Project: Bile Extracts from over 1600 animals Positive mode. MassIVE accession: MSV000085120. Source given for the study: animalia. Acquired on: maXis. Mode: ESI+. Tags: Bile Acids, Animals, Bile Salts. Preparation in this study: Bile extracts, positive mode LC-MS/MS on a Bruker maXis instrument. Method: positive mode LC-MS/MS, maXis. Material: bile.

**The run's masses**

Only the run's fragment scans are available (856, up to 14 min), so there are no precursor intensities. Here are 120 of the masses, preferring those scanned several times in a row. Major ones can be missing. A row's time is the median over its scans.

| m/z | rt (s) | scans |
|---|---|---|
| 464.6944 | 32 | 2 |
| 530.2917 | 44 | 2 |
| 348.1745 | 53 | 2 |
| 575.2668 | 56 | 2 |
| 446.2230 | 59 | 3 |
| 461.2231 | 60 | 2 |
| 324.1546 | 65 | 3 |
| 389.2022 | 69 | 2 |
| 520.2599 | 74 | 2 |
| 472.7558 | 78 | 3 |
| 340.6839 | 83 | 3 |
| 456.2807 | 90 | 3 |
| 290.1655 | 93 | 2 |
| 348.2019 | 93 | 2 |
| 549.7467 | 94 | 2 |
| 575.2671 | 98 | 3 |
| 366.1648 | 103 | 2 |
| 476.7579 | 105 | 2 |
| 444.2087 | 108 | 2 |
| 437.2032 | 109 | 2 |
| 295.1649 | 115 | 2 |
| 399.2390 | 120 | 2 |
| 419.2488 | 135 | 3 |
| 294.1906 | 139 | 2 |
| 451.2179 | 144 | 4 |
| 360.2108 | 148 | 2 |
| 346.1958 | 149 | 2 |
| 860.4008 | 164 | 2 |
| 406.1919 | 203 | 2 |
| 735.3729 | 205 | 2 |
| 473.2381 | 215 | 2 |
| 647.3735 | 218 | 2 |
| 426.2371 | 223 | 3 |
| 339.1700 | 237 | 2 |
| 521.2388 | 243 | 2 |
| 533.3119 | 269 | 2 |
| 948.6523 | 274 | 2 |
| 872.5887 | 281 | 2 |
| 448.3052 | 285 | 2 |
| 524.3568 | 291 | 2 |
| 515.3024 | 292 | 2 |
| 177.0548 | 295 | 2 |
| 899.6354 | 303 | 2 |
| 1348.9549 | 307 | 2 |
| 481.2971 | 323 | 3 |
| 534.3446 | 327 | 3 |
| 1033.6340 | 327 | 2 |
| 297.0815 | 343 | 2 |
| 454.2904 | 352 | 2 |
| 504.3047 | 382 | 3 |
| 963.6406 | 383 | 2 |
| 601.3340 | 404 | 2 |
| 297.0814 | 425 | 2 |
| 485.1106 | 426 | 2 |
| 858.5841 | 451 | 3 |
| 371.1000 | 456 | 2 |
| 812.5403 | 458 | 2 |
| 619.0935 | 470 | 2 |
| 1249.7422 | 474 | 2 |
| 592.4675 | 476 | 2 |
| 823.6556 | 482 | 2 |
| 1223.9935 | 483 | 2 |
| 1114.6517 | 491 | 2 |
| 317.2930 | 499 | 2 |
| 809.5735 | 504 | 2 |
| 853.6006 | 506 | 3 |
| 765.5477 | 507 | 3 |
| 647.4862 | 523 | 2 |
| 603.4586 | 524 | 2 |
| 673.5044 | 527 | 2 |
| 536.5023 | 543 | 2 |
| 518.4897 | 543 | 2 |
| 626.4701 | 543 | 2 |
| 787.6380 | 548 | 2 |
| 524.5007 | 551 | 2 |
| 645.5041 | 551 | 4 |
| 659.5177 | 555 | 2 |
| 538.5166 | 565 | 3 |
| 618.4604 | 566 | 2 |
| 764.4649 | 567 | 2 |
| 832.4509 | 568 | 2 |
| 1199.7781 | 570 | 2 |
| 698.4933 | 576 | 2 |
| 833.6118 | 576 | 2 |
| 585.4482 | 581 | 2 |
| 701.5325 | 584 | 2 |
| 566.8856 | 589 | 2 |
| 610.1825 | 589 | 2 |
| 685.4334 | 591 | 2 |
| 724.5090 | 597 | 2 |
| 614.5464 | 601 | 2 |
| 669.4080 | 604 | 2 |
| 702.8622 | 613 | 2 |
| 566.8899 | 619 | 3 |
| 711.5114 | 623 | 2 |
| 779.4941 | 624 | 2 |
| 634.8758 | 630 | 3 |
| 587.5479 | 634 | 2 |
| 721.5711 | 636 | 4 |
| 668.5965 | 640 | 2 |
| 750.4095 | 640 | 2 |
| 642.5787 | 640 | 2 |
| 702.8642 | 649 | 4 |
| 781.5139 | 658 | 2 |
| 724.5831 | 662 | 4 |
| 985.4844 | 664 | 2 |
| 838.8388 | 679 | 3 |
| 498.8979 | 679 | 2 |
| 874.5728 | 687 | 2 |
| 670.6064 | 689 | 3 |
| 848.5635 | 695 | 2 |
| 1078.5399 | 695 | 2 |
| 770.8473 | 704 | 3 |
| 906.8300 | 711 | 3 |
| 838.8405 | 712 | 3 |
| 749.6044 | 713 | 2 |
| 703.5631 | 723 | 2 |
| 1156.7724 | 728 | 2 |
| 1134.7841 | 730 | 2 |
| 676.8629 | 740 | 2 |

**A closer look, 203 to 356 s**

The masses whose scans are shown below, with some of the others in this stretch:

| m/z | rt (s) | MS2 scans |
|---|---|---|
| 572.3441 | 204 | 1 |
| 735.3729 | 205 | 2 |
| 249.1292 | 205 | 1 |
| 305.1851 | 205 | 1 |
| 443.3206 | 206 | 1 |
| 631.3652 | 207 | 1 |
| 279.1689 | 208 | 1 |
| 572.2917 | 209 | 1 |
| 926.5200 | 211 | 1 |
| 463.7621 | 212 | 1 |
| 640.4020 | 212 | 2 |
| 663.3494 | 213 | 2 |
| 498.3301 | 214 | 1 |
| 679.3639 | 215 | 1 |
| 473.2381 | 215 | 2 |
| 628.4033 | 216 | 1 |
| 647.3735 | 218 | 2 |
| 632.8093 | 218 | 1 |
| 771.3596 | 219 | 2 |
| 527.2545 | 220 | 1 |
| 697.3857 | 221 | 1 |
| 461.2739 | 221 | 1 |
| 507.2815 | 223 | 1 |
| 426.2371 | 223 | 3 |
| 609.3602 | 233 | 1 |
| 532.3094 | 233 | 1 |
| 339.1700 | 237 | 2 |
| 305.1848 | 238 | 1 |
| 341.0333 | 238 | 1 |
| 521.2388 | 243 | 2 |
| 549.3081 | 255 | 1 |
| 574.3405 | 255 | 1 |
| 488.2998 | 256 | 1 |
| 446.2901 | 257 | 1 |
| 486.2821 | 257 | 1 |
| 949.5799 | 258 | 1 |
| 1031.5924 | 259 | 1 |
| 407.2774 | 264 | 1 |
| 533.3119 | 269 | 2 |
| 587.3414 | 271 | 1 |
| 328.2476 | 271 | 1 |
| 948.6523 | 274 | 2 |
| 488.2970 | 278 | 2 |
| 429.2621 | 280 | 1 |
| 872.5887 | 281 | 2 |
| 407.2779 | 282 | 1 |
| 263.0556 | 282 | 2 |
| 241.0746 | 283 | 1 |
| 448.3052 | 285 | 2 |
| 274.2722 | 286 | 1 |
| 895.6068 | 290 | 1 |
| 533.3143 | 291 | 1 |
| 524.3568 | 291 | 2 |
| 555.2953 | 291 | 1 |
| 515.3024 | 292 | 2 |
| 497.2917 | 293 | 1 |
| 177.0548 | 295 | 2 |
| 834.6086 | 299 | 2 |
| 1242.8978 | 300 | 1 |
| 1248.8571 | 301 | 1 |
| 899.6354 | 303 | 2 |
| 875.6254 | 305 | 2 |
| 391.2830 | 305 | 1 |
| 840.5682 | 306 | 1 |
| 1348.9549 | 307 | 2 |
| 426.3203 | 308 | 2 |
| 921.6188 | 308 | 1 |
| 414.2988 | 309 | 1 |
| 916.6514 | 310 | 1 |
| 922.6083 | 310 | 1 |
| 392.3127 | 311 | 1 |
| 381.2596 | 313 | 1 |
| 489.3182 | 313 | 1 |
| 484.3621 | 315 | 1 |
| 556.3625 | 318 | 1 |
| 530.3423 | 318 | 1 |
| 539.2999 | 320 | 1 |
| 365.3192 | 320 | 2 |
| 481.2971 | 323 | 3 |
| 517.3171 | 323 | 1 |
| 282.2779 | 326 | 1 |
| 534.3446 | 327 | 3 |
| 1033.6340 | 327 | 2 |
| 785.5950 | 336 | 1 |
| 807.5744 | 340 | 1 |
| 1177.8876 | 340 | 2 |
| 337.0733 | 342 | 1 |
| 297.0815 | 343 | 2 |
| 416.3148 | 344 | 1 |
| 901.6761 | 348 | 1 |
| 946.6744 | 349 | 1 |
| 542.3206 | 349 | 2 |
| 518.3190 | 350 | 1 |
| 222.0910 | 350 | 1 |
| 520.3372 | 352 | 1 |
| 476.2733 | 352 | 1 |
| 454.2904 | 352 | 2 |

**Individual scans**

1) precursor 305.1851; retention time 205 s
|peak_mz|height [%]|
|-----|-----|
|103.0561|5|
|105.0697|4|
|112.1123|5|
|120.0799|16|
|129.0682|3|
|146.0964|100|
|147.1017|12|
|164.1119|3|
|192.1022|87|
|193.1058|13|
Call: C17H25N2O3+; most likely C17H24N2O3 as [M+H]+. No structure assigned. (p = 0.74). Likely class: Carboxylic acids and derivatives.
Assigned peaks:
105.0697: C8H9+
112.1123: C7H14N+
120.0799: C8H10N+
146.0964: C10H12N+
192.1022: C11H14NO2+

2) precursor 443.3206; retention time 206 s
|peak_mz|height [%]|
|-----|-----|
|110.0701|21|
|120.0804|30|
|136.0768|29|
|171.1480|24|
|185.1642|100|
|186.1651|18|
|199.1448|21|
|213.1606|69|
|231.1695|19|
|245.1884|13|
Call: C22H43N4O5+; most likely C22H42N4O5 as [M+H]+. No structure assigned. This scan alone may not settle the call. (p = 0.73).
Assigned peaks:
110.0701: C5H8N3+
120.0804: C8H10N+
136.0768: C8H10NO+
171.1480: C9H19N2O+
185.1642: C10H21N2O+
199.1448: C10H19N2O2+
213.1606: C11H21N2O2+
231.1695: C11H23N2O3+

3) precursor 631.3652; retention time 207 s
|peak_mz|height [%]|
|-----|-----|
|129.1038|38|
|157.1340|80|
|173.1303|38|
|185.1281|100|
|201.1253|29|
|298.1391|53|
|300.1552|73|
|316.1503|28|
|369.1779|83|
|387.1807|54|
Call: Formula: undetermined. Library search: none.

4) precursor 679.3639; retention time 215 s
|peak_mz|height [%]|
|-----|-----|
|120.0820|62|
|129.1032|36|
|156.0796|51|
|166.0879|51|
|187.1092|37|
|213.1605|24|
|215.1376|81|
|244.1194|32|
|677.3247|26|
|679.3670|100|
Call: Low-mass fragments fit 129.1032 C6H13N2O+. Formula: undetermined. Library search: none.

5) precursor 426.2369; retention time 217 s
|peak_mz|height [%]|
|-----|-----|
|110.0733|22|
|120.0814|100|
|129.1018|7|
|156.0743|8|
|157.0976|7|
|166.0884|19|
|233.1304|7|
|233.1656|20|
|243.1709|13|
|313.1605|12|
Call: Tentative composition C24H32N3O4+. (p = 0.61).
Assigned peaks:
120.0814: C8H10N+
129.1018: C6H13N2O+
157.0976: C7H13N2O2+
233.1304: C18H17+
233.1656: C14H21N2O+
243.1709: C12H23N2O3+
313.1605: C23H21O+
Chance of each structure for C24H31N3O4 [M+H]+:
23% Phe-Leu-Phe, CC(C)CC(NC(=O)C(N)Cc1ccccc1)C(=O)NC(Cc1ccccc1)C(=O)O
18% Leu-Phe-Phe, CC(C)CC(N)C(=O)NC(Cc1ccccc1)C(=O)NC(Cc1ccccc1)C(=O)O
6% Ile-Phe-Phe, CCC(C)C(N)C(=O)NC(Cc1ccccc1)C(=O)NC(Cc1ccccc1)C(=O)O
4% Phe-Phe-Leu, CC(C)CC(NC(=O)C(Cc1ccccc1)NC(=O)C(N)Cc1ccccc1)C(=O)O
4% Phe-Ile-Phe, CCC(C)C(NC(=O)C(N)Cc1ccccc1)C(=O)NC(Cc1ccccc1)C(=O)O
45% none of these

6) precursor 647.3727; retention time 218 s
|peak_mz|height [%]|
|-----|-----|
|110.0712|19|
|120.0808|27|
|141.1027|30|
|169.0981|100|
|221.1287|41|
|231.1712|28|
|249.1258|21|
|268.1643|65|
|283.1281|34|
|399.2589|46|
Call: Low-mass fragments fit 120.0808 C8H10N+. Commonly read as 120.0808 (phenylalanine immonium), though other structures fit. Formula: undetermined. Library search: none.

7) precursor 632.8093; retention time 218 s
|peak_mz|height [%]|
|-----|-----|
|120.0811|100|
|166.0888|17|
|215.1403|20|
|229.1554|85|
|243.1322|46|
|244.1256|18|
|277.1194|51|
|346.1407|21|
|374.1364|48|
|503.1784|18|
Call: Low-mass fragments fit 120.0811 C8H10N+. Commonly read as 120.0811 (phenylalanine immonium), though other structures fit. Formula: undetermined. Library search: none.

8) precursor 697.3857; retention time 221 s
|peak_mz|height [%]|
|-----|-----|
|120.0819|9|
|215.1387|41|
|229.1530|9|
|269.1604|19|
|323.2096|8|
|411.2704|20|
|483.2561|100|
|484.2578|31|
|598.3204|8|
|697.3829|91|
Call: Tentative composition C31H53N8O10+. (p = 0.56).
Assigned peaks:
120.0819: C8H10N+
215.1387: C10H19N2O3+
598.3204: C26H44N7O9+ (C5H9NO lost)
697.3829: precursor

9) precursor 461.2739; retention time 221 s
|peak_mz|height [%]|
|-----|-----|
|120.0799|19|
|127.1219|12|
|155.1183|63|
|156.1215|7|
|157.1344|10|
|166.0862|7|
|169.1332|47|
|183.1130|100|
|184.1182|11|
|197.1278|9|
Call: C24H37N4O5+; most likely C24H36N4O5 as [M+H]+. No structure assigned. (p = 0.71).
Assigned peaks:
120.0799: C8H10N+
127.1219: C7H15N2+
155.1183: C8H15N2O+
157.1344: C8H17N2O+
166.0862: C9H12NO2+
169.1332: C9H17N2O+
183.1130: C9H15N2O2+
197.1278: C10H17N2O2+

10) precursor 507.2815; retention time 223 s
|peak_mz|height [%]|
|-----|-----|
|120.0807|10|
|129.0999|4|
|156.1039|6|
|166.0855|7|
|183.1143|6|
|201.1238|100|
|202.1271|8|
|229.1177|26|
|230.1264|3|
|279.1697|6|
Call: Tentatively CC(C)CC(NC(=O)C(NC(=O)C(N)CCC(=O)O)C(C)C)C(=O)NC(Cc1ccccc1)C(=O)O or a related isomer (C25H38N4O7, [M+H]+). (p = 0.52). Likely class: Polypeptides.
Assigned peaks:
120.0807: C8H10N+
166.0855: C9H12NO2+
201.1238: C9H17N2O3+
229.1177: C10H17N2O4+
279.1697: C15H23N2O3+

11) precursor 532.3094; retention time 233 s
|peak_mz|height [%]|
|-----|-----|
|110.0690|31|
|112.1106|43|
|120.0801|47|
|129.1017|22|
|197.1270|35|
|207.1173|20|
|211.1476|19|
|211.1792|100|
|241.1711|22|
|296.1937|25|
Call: Low-mass fragments fit 112.1106 C7H14N+. Formula: undetermined. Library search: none.

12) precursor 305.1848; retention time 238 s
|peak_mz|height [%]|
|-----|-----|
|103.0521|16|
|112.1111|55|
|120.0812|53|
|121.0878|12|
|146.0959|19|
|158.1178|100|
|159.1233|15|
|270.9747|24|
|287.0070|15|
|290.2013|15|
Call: C17H25N2O3+; most likely C17H24N2O3 as [M+H]+. No structure assigned. (p = 0.80).
Assigned peaks:
112.1111: C7H14N+
120.0812: C8H10N+
146.0959: C10H12N+
158.1178: C8H16NO2+
Chance of each structure for C17H24N2O3 [M+H]+:
34% Ethylaminobenzylmethylcarbonyl group, CCCCC(C(=O)O)N1CCNC(Cc2ccccc2)C1=O
66% none of these

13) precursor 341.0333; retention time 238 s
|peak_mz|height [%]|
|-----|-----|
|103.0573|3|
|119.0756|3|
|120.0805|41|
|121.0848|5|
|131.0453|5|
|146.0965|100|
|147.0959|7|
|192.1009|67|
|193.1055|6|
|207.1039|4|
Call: Low-mass fragments fit 120.0805 C8H10N+. Commonly read as 120.0805 (phenylalanine immonium), though other structures fit. Formula: undetermined. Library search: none.

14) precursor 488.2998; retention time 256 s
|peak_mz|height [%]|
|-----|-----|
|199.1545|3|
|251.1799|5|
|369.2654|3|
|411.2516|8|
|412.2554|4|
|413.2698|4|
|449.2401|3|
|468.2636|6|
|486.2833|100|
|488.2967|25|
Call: Composition C26H43NNaO6+; not identified further.

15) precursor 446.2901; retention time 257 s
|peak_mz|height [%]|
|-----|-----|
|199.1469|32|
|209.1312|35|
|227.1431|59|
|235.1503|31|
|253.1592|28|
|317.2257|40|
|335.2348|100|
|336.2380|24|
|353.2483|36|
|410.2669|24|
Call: Tentatively 7-oxo-glycodeoxycholate, CC(CCC(=O)NCC(=O)O)C1CCC2C3C(=O)CC4CC(O)CCC4(C)C3CC(O)C12C (C26H41NO6, [M+H-H2O]+). (p = 0.53). Likely class: Steroids and steroid derivatives.
Assigned peaks:
199.1469: C15H19+
209.1312: C16H17+
227.1431: C16H19O+
253.1592: C18H21O+
317.2257: C24H29+
335.2348: C24H31O+
353.2483: C24H33O2+ (C2H7NO3 lost)
410.2669: C26H36NO3+ (2 H2O lost)
Chance of each structure for C26H41NO6 [M+H-H2O]+:
53% 7-oxo-glycodeoxycholate, CC(CCC(=O)NCC(=O)O)C1CCC2C3C(=O)CC4CC(O)CCC4(C)C3CC(O)C12C
47% none of these

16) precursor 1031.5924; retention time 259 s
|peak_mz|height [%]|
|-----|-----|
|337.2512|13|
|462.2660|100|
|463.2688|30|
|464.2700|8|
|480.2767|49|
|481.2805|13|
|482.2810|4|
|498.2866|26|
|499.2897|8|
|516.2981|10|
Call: Composition C52H91N2O14S2+; not identified further. (p = 1.00) Likely class: Steroids and steroid derivatives.

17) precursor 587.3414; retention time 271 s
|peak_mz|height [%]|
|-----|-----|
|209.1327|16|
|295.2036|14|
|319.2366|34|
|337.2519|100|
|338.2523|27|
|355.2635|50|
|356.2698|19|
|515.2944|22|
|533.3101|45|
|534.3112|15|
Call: Tentative composition C30H51O11+. Much of the strong signal is not assigned to this ion.

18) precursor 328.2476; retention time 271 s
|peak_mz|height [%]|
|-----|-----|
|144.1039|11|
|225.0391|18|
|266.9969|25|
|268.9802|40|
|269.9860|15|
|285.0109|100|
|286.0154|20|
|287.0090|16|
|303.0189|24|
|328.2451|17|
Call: Tentative composition C18H34NO4+. This scan alone may not settle the call. Much of the strong signal is not assigned to this ion.

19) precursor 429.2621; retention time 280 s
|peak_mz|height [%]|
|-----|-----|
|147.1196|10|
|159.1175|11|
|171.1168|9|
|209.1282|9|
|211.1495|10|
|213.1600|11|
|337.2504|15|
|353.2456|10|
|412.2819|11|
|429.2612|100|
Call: Tentative composition C24H38NaO5+. This scan alone may not settle the call. (p = 0.89).
Assigned peaks:
159.1175: C12H15+
171.1168: C13H15+
211.1495: C16H19+
429.2612: precursor

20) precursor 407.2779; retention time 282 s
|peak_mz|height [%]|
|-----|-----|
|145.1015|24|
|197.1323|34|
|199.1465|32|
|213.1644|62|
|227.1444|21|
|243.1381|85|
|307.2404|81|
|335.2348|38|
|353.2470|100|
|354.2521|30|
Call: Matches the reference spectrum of 3-alpha-7-beta-12-keto. Formula C24H38O5, ion [M+H]+, structure CC(CCC(=O)O)C1CCC2C3C(O)CC4CC(O)CCC4(C)C3CC(=O)C12C. Stereochemistry is not determined. Belongs to Steroids and steroid derivatives.
Assigned peaks:
145.1015: C11H13+
197.1323: C15H17+
199.1465: C15H19+
213.1644: C16H21+
307.2404: C23H31+
335.2348: C24H31O+
353.2470: C24H33O2+ (3 H2O lost)

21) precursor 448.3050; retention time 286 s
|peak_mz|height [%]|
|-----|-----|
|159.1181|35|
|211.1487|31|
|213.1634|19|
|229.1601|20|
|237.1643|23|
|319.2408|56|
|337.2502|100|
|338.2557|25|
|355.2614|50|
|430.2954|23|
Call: C26H42NO5+; most likely C26H41NO5 as [M+H]+. No structure assigned. (p = 0.93). Likely class: Steroids and steroid derivatives.
Assigned peaks:
211.1487: C16H19+
213.1634: C16H21+
229.1601: C16H21O+
237.1643: C18H21+
319.2408: C24H31+
337.2502: C24H33O+
355.2614: C24H35O2+ (C2H7NO3 lost)
430.2954: C26H40NO4+ (H2O lost)
Chance of each structure for C26H41NO5 [M+H]+:
53% 7-oxo-glycolithocholate, CC(CCC(=O)NCC(=O)O)C1CCC2C3C(=O)CC4CC(O)CCC4(C)C3CCC12C
47% none of these

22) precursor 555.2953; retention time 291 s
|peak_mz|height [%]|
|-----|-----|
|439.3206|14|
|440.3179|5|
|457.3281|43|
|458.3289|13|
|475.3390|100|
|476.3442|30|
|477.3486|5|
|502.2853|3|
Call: C27H48NaO8S+; most likely C27H48O8S as [M+Na]+. No structure assigned. (p = 0.99). Likely class: Steroids and steroid derivatives.
Assigned peaks:
457.3281: C27H46NaO4+ (H2O4S lost)
475.3390: C27H48NaO5+ (SO3 lost)

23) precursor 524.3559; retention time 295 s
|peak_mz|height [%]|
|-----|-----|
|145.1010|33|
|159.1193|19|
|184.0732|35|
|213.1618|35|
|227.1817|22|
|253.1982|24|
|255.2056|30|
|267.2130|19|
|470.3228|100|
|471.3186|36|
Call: Mass differences fit 3 H2O to 470.3228. Low-mass fragments fit 145.1010 C11H13+. Formula: undetermined. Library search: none.

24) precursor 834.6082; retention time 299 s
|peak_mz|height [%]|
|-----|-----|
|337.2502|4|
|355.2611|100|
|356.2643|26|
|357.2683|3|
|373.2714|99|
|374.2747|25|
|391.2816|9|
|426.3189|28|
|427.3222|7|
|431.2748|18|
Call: Composition C48H84NO10+; not identified further. (p = 0.97). Likely class: Steroids and steroid derivatives.
Assigned peaks:
355.2611: C24H35O2+
373.2714: C24H37O3+
391.2816: C24H39O4+
426.3189: C24H44NO5+
431.2748: C33H35+

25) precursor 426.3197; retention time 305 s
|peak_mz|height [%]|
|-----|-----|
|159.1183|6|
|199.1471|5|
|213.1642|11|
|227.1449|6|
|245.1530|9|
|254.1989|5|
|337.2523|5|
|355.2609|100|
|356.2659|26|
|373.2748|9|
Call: C24H40O5, [M+NH4]+: cholic acid or an isomer (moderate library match). CC(CCC(=O)O)C1CCC2C3C(O)CC4CC(O)CCC4(C)C3CC(O)C12C. Belongs to Lipids and lipid-like molecules > Steroids and steroid derivatives.
Assigned peaks:
199.1471: C15H19+
213.1642: C16H21+
337.2523: C24H33O+
355.2609: C24H35O2+

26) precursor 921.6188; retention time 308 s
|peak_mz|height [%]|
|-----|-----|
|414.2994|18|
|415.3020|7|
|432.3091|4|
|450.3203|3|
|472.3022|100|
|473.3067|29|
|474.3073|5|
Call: Composition C52H86N2NaO10+; not identified further. (p = 0.99) Likely class: Steroids and steroid derivatives.

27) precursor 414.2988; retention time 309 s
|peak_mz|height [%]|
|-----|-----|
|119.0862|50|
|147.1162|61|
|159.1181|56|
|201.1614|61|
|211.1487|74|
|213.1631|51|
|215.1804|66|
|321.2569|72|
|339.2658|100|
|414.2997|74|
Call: Composition C26H40NO3+; not identified further. (p = 1.00). Likely class: Steroids and steroid derivatives.
Assigned peaks:
119.0862: C9H11+
147.1162: C11H15+
211.1487: C16H19+
213.1631: C16H21+
215.1804: C16H23+
321.2569: C24H33+ (C2H7NO3 lost)
339.2658: C24H35O+ (C2H5NO2 lost)
414.2997: precursor

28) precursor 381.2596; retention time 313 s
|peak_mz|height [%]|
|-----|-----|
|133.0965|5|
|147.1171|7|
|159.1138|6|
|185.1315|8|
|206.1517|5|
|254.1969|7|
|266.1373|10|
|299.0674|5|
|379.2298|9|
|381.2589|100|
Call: Tentative composition C20H38NaO5+. Another ion of the same compound would help confirm this.

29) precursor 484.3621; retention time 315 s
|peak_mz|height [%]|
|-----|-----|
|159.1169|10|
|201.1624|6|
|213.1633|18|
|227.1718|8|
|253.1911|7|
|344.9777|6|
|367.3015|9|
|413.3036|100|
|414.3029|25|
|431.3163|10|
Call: Composition C27H50NO6+; not identified further. (p = 0.99). Likely class: Steroids and steroid derivatives.
Assigned peaks:
159.1169: C12H15+
201.1624: C15H21+
213.1633: C16H21+
367.3015: C26H39O+
413.3036: C27H41O3+
414.3029: C26H40NO3+
431.3163: C27H43O4+ (2 H2O + NH3 lost)

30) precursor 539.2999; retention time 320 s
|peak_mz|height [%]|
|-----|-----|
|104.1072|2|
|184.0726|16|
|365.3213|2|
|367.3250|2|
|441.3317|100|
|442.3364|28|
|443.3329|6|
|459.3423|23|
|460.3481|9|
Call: C27H48NaO7S+; most likely C27H48O7S as [M+Na]+. No structure assigned. (p = 0.99). Likely class: Steroids and steroid derivatives.
Assigned peaks:
441.3317: C27H46NaO3+ (H2O4S lost)
459.3423: C27H48NaO4+ (SO3 lost)

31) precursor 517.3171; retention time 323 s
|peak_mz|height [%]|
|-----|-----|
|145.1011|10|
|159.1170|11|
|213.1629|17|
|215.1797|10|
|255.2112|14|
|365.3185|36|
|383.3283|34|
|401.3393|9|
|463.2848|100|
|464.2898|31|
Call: Comes out with scan 30, and together they fit one molecule, C27H48O7S, as [M+Na]+ there and [M+H]+ here. So this ion is probably C27H49O7S+.
Assigned peaks:
145.1011: C11H13+
159.1170: C12H15+
213.1629: C16H21+
215.1797: C16H23+
255.2112: C19H27+
463.2848: C27H43O4S+ (3 H2O lost)

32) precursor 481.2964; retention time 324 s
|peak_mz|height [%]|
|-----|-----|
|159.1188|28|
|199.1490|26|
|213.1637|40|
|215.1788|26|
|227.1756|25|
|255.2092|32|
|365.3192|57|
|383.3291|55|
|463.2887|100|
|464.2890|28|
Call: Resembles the [M+H-2H2O]+ spectrum of a known compound (CC(CCCC(C)(O)COS(=O)(=O)O)C1CCC2C3C(O)CC4CC(O)CCC4(C)C3CC(O)C12C, m/z 497.2931); the precursor differs by -O. Ion formula C27H45O5S+. The formula is firmer than the structure.
Assigned peaks:
159.1188: C9H19S+
199.1490: C15H19+
213.1637: C16H21+
215.1788: C16H23+
255.2092: C19H27+
383.3291: C27H43O+ (H2O4S lost)
463.2887: C27H43O4S+ (H2O lost)

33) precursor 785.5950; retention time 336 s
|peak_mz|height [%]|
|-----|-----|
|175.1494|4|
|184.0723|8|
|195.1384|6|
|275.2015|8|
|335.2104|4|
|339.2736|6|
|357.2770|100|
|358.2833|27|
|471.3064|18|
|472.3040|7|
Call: Composition C48H81O8+; not identified further. (p = 0.98). Likely class: Steroids and steroid derivatives.
Assigned peaks:
175.1494: C13H19+
195.1384: C12H19O2+
275.2015: C18H27O2+
357.2770: C24H37O2+
471.3064: C29H43O5+

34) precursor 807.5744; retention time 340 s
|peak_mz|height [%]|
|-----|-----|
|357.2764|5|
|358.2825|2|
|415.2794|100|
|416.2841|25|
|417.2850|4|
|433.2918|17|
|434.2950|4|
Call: Composition C48H80NaO8+; not identified further. (p = 0.97). Likely class: Steroids and steroid derivatives.
Assigned peaks:
415.2794: C24H40NaO4+

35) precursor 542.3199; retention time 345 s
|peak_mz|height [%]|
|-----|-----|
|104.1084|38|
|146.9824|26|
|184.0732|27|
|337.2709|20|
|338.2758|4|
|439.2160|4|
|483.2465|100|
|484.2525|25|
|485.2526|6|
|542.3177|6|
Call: C26H50NNaO7P+; most likely C26H50NO7P as [M+Na]+. No structure assigned. (p = 0.99). Likely class: Glycerophospholipids.
Assigned peaks:
146.9824: C2H5NaO4P+
483.2465: C23H41NaO7P+ (C3H9N lost)
542.3177: precursor

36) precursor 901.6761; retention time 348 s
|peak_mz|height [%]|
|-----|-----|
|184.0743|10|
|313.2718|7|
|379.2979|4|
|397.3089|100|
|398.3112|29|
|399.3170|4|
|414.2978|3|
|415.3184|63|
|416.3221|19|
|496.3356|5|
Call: Composition C54H93O10+; not identified further. (p = 0.98). Likely class: Steroids and steroid derivatives.
Assigned peaks:
313.2718: C19H37O3+
397.3089: C27H41O2+
415.3184: C27H43O3+

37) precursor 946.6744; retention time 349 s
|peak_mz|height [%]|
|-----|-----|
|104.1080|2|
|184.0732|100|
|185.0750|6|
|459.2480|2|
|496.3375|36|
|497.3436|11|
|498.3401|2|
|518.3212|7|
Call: Tentative composition C51H97NO12P+. (p = 0.63).
Assigned peaks:
184.0732: C5H15NO4P+

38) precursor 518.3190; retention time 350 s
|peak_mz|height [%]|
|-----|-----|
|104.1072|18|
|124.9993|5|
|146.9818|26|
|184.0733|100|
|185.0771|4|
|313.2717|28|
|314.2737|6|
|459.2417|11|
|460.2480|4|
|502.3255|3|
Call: Composition C24H50NNaO7P+; not identified further. (p = 1.00). Likely class: Glycerophospholipids.
Assigned peaks:
104.1072: C5H14NO+
146.9818: C2H5NaO4P+
313.2717: C19H37O3+

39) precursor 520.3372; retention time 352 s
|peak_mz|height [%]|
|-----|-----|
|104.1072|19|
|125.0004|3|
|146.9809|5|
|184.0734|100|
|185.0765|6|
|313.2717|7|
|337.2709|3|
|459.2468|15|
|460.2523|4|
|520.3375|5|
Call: Comes out with scan 35, and the two masses fit one molecule, C26H50NO7P, as [M+Na]+ there and [M+H]+ here. Tentatively the lipid LPC 18:2 (C26H50NO7P, [M+H]+). (p = 0.54).
Assigned peaks:
104.1072: C5H14NO+
184.0734: C5H15NO4P+
313.2717: C19H37O3+
520.3375: precursor

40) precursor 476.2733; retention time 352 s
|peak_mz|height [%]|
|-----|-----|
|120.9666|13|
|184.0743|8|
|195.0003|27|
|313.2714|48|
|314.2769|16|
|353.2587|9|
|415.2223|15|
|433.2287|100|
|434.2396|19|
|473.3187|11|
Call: [M+Na]+ of C21H44NO7P. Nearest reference: LPE 16:0; the fit is partial. The spectrum gives chain length, not branching or attachment site. Class: lysophosphatidylethanolamine.
Assigned peaks:
313.2714: C19H37O3+
415.2223: C19H37NaO6P+ (C2H7NO lost)
433.2287: C19H39NaO7P+ (C2H5N lost)

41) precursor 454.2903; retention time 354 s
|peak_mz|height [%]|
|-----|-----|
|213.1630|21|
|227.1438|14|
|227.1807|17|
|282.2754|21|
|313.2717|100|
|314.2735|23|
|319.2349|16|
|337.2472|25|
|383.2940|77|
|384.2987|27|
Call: Appears at about the same time as scan 40, and together they fit one molecule, C21H44NO7P, as [M+Na]+ there and [M+H]+ here. Fragments are those of a lysophosphatidylethanolamine. Mass fits LPE 16:0, C21H44NO7P, as [M+H]+. The spectrum gives chain length, not branching or attachment site.
Assigned peaks:
213.1630: C16H21+
227.1438: C16H19O+
227.1807: C17H23+
313.2717: C19H37O3+
337.2472: C17H38O4P+
383.2940: C19H44O5P+ (C2HNO2 lost)

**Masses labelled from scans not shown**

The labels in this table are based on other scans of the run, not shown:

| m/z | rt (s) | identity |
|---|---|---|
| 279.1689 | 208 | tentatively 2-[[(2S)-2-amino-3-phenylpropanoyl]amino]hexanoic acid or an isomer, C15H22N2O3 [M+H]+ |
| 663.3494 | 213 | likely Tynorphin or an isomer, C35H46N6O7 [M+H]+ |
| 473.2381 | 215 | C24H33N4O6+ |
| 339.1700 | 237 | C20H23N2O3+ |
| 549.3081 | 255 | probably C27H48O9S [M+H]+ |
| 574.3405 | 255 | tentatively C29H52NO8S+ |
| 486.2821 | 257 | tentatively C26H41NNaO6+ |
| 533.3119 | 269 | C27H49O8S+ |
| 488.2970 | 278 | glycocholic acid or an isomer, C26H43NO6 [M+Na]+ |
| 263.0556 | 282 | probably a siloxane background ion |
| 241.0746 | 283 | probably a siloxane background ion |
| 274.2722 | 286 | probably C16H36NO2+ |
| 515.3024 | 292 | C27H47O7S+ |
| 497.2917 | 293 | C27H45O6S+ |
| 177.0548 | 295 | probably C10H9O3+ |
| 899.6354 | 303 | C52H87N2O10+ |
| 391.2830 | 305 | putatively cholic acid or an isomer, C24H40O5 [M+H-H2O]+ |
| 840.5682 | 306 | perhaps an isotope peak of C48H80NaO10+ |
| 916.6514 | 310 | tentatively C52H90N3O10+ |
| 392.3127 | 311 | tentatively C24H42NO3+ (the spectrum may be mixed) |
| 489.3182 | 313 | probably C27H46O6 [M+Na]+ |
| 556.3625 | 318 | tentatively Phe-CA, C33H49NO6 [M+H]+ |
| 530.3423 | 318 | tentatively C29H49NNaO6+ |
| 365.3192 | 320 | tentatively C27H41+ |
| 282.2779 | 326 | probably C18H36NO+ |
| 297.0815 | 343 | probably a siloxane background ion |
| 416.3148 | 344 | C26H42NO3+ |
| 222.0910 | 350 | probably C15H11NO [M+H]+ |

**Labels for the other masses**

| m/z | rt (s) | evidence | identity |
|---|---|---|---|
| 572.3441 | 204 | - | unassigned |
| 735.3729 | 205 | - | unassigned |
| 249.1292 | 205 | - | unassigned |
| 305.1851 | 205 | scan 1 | probably C17H24N2O3 [M+H]+ |
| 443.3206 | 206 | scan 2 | probably C22H42N4O5 [M+H]+ |
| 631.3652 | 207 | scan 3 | unassigned |
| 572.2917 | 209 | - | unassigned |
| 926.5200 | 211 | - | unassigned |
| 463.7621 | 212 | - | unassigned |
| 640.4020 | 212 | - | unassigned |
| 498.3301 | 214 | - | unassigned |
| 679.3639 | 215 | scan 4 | unassigned |
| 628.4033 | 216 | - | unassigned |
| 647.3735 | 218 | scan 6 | unassigned |
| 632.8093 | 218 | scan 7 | unassigned |
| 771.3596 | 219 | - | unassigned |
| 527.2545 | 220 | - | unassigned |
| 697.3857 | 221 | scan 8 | tentatively C31H53N8O10+ |
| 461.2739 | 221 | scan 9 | probably C24H36N4O5 [M+H]+ |
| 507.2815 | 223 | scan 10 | tentatively CC(C)CC(NC(=O)C(NC(=O)C(N)CCC(=O)O)C(C)C)C(=O)NC(Cc1ccccc1)C(=O)O or an isomer, C25H38N4O7 [M+H]+ |
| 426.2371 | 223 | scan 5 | tentatively C24H32N3O4+ |
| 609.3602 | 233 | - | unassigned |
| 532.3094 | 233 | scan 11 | unassigned |
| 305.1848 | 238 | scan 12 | probably C17H24N2O3 [M+H]+ |
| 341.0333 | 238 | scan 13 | unassigned |
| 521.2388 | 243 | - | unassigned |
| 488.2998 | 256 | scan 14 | probably C26H43NNaO6+ |
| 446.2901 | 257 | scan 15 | tentatively 7-oxo-glycodeoxycholate, C26H41NO6 [M+H-H2O]+ |
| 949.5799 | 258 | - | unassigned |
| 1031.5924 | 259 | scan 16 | C52H91N2O14S2+ |
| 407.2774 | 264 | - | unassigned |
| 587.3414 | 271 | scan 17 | tentatively C30H51O11+ (the spectrum may be mixed) |
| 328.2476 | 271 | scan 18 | tentatively C18H34NO4+ (the spectrum may be mixed) |
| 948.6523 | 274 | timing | probably [2M+NH4]+ of the molecule that gives 488.2970 (glycocholic acid or an isomer) |
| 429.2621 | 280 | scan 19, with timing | probably [M+Na]+ of the molecule that gives 407.2779 (putatively 3-alpha-7-beta-12-keto) |
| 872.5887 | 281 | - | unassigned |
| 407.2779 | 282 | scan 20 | putatively 3-alpha-7-beta-12-keto, C24H38O5 [M+H]+ |
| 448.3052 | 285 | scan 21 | probably C26H41NO5 [M+H]+ |
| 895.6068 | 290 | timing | probably [2M+H]+ of the molecule that gives 448.3052 (C26H41NO5) |
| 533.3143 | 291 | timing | probably [M+H]+ of the molecule that gives 555.2953 (C27H48O8S) |
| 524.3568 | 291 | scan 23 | unassigned |
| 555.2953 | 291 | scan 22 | probably C27H48O8S [M+Na]+ |
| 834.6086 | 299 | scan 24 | C48H84NO10+ |
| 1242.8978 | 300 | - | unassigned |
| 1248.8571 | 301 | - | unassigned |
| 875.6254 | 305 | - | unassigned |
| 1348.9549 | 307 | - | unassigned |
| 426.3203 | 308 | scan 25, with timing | probably [M+NH4]+ of the molecule that gives 391.2830 (putatively cholic acid or an isomer) |
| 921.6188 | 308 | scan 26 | C52H86N2NaO10+ |
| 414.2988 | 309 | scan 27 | C26H40NO3+ |
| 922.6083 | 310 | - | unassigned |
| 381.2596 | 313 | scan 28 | tentatively C20H38NaO5+ |
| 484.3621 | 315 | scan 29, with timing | probably [M+NH4]+ of the molecule that gives 489.3182 (C27H46O6) |
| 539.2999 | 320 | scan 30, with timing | probably [M+Na]+ of the molecule that gives 517.3171 (C27H48O7S) |
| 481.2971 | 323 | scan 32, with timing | probably [M+H-2H2O]+ of the molecule that gives 517.3171 (C27H48O7S) |
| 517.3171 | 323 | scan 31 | probably C27H48O7S [M+H]+ |
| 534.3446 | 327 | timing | probably [M+NH4]+ of the molecule that gives 517.3171 (C27H48O7S) |
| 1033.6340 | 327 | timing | probably [2M+H]+ of the molecule that gives 517.3171 (C27H48O7S) |
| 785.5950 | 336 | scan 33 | C48H81O8+ |
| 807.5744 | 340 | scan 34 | C48H80NaO8+ |
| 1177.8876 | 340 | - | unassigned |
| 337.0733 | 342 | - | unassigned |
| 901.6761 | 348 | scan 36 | C54H93O10+ |
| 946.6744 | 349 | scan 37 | tentatively C51H97NO12P+ |
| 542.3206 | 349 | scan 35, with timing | probably [M+Na]+ of the molecule that gives 520.3372 (tentatively LPC 18:2) |
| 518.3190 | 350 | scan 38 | C24H50NNaO7P+ |
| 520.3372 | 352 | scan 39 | tentatively LPC 18:2, C26H50NO7P [M+H]+ |
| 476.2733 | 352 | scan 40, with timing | probably [M+Na]+ of the molecule that gives 454.2904 (LPE 16:0) |
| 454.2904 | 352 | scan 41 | LPE 16:0, C21H44NO7P [M+H]+ |

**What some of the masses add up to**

- At 278 s, 2 masses probably come from one molecule, glycocholic acid or an isomer (C26H43NO6): 488.2970 [M+Na]+ and 948.6523 [2M+NH4]+.
- At 282 s, 2 masses probably come from one molecule, putatively 3-alpha-7-beta-12-keto (C24H38O5): 407.2779 [M+H]+ and 429.2621 [M+Na]+.
- At 285 s, 2 masses probably come from one molecule, C26H41NO5: 448.3052 [M+H]+ and 895.6068 [2M+H]+.
- At 291 s, 2 masses probably come from one molecule, C27H48O8S: 555.2953 [M+Na]+ and 533.3143 [M+H]+.
- At 305 s, 2 masses probably come from one molecule, putatively cholic acid or an isomer (C24H40O5): 391.2830 [M+H-H2O]+ and 426.3203 [M+NH4]+.
- At 313 s, 2 masses probably come from one molecule, C27H46O6: 489.3182 [M+Na]+ and 484.3621 [M+NH4]+.
- At 323 s, 5 masses probably come from one molecule, C27H48O7S: 517.3171 [M+H]+, 539.2999 [M+Na]+, 534.3446 [M+NH4]+, 481.2971 [M+H-2H2O]+ and 1033.6340 [2M+H]+.
- At 352 s, 2 masses probably come from one molecule, tentatively LPC 18:2 (C26H50NO7P): 520.3372 [M+H]+ and 542.3206 [M+Na]+.
- At 352 s, 2 masses probably come from one molecule, LPE 16:0 (C21H44NO7P): 454.2904 [M+H]+ and 476.2733 [M+Na]+.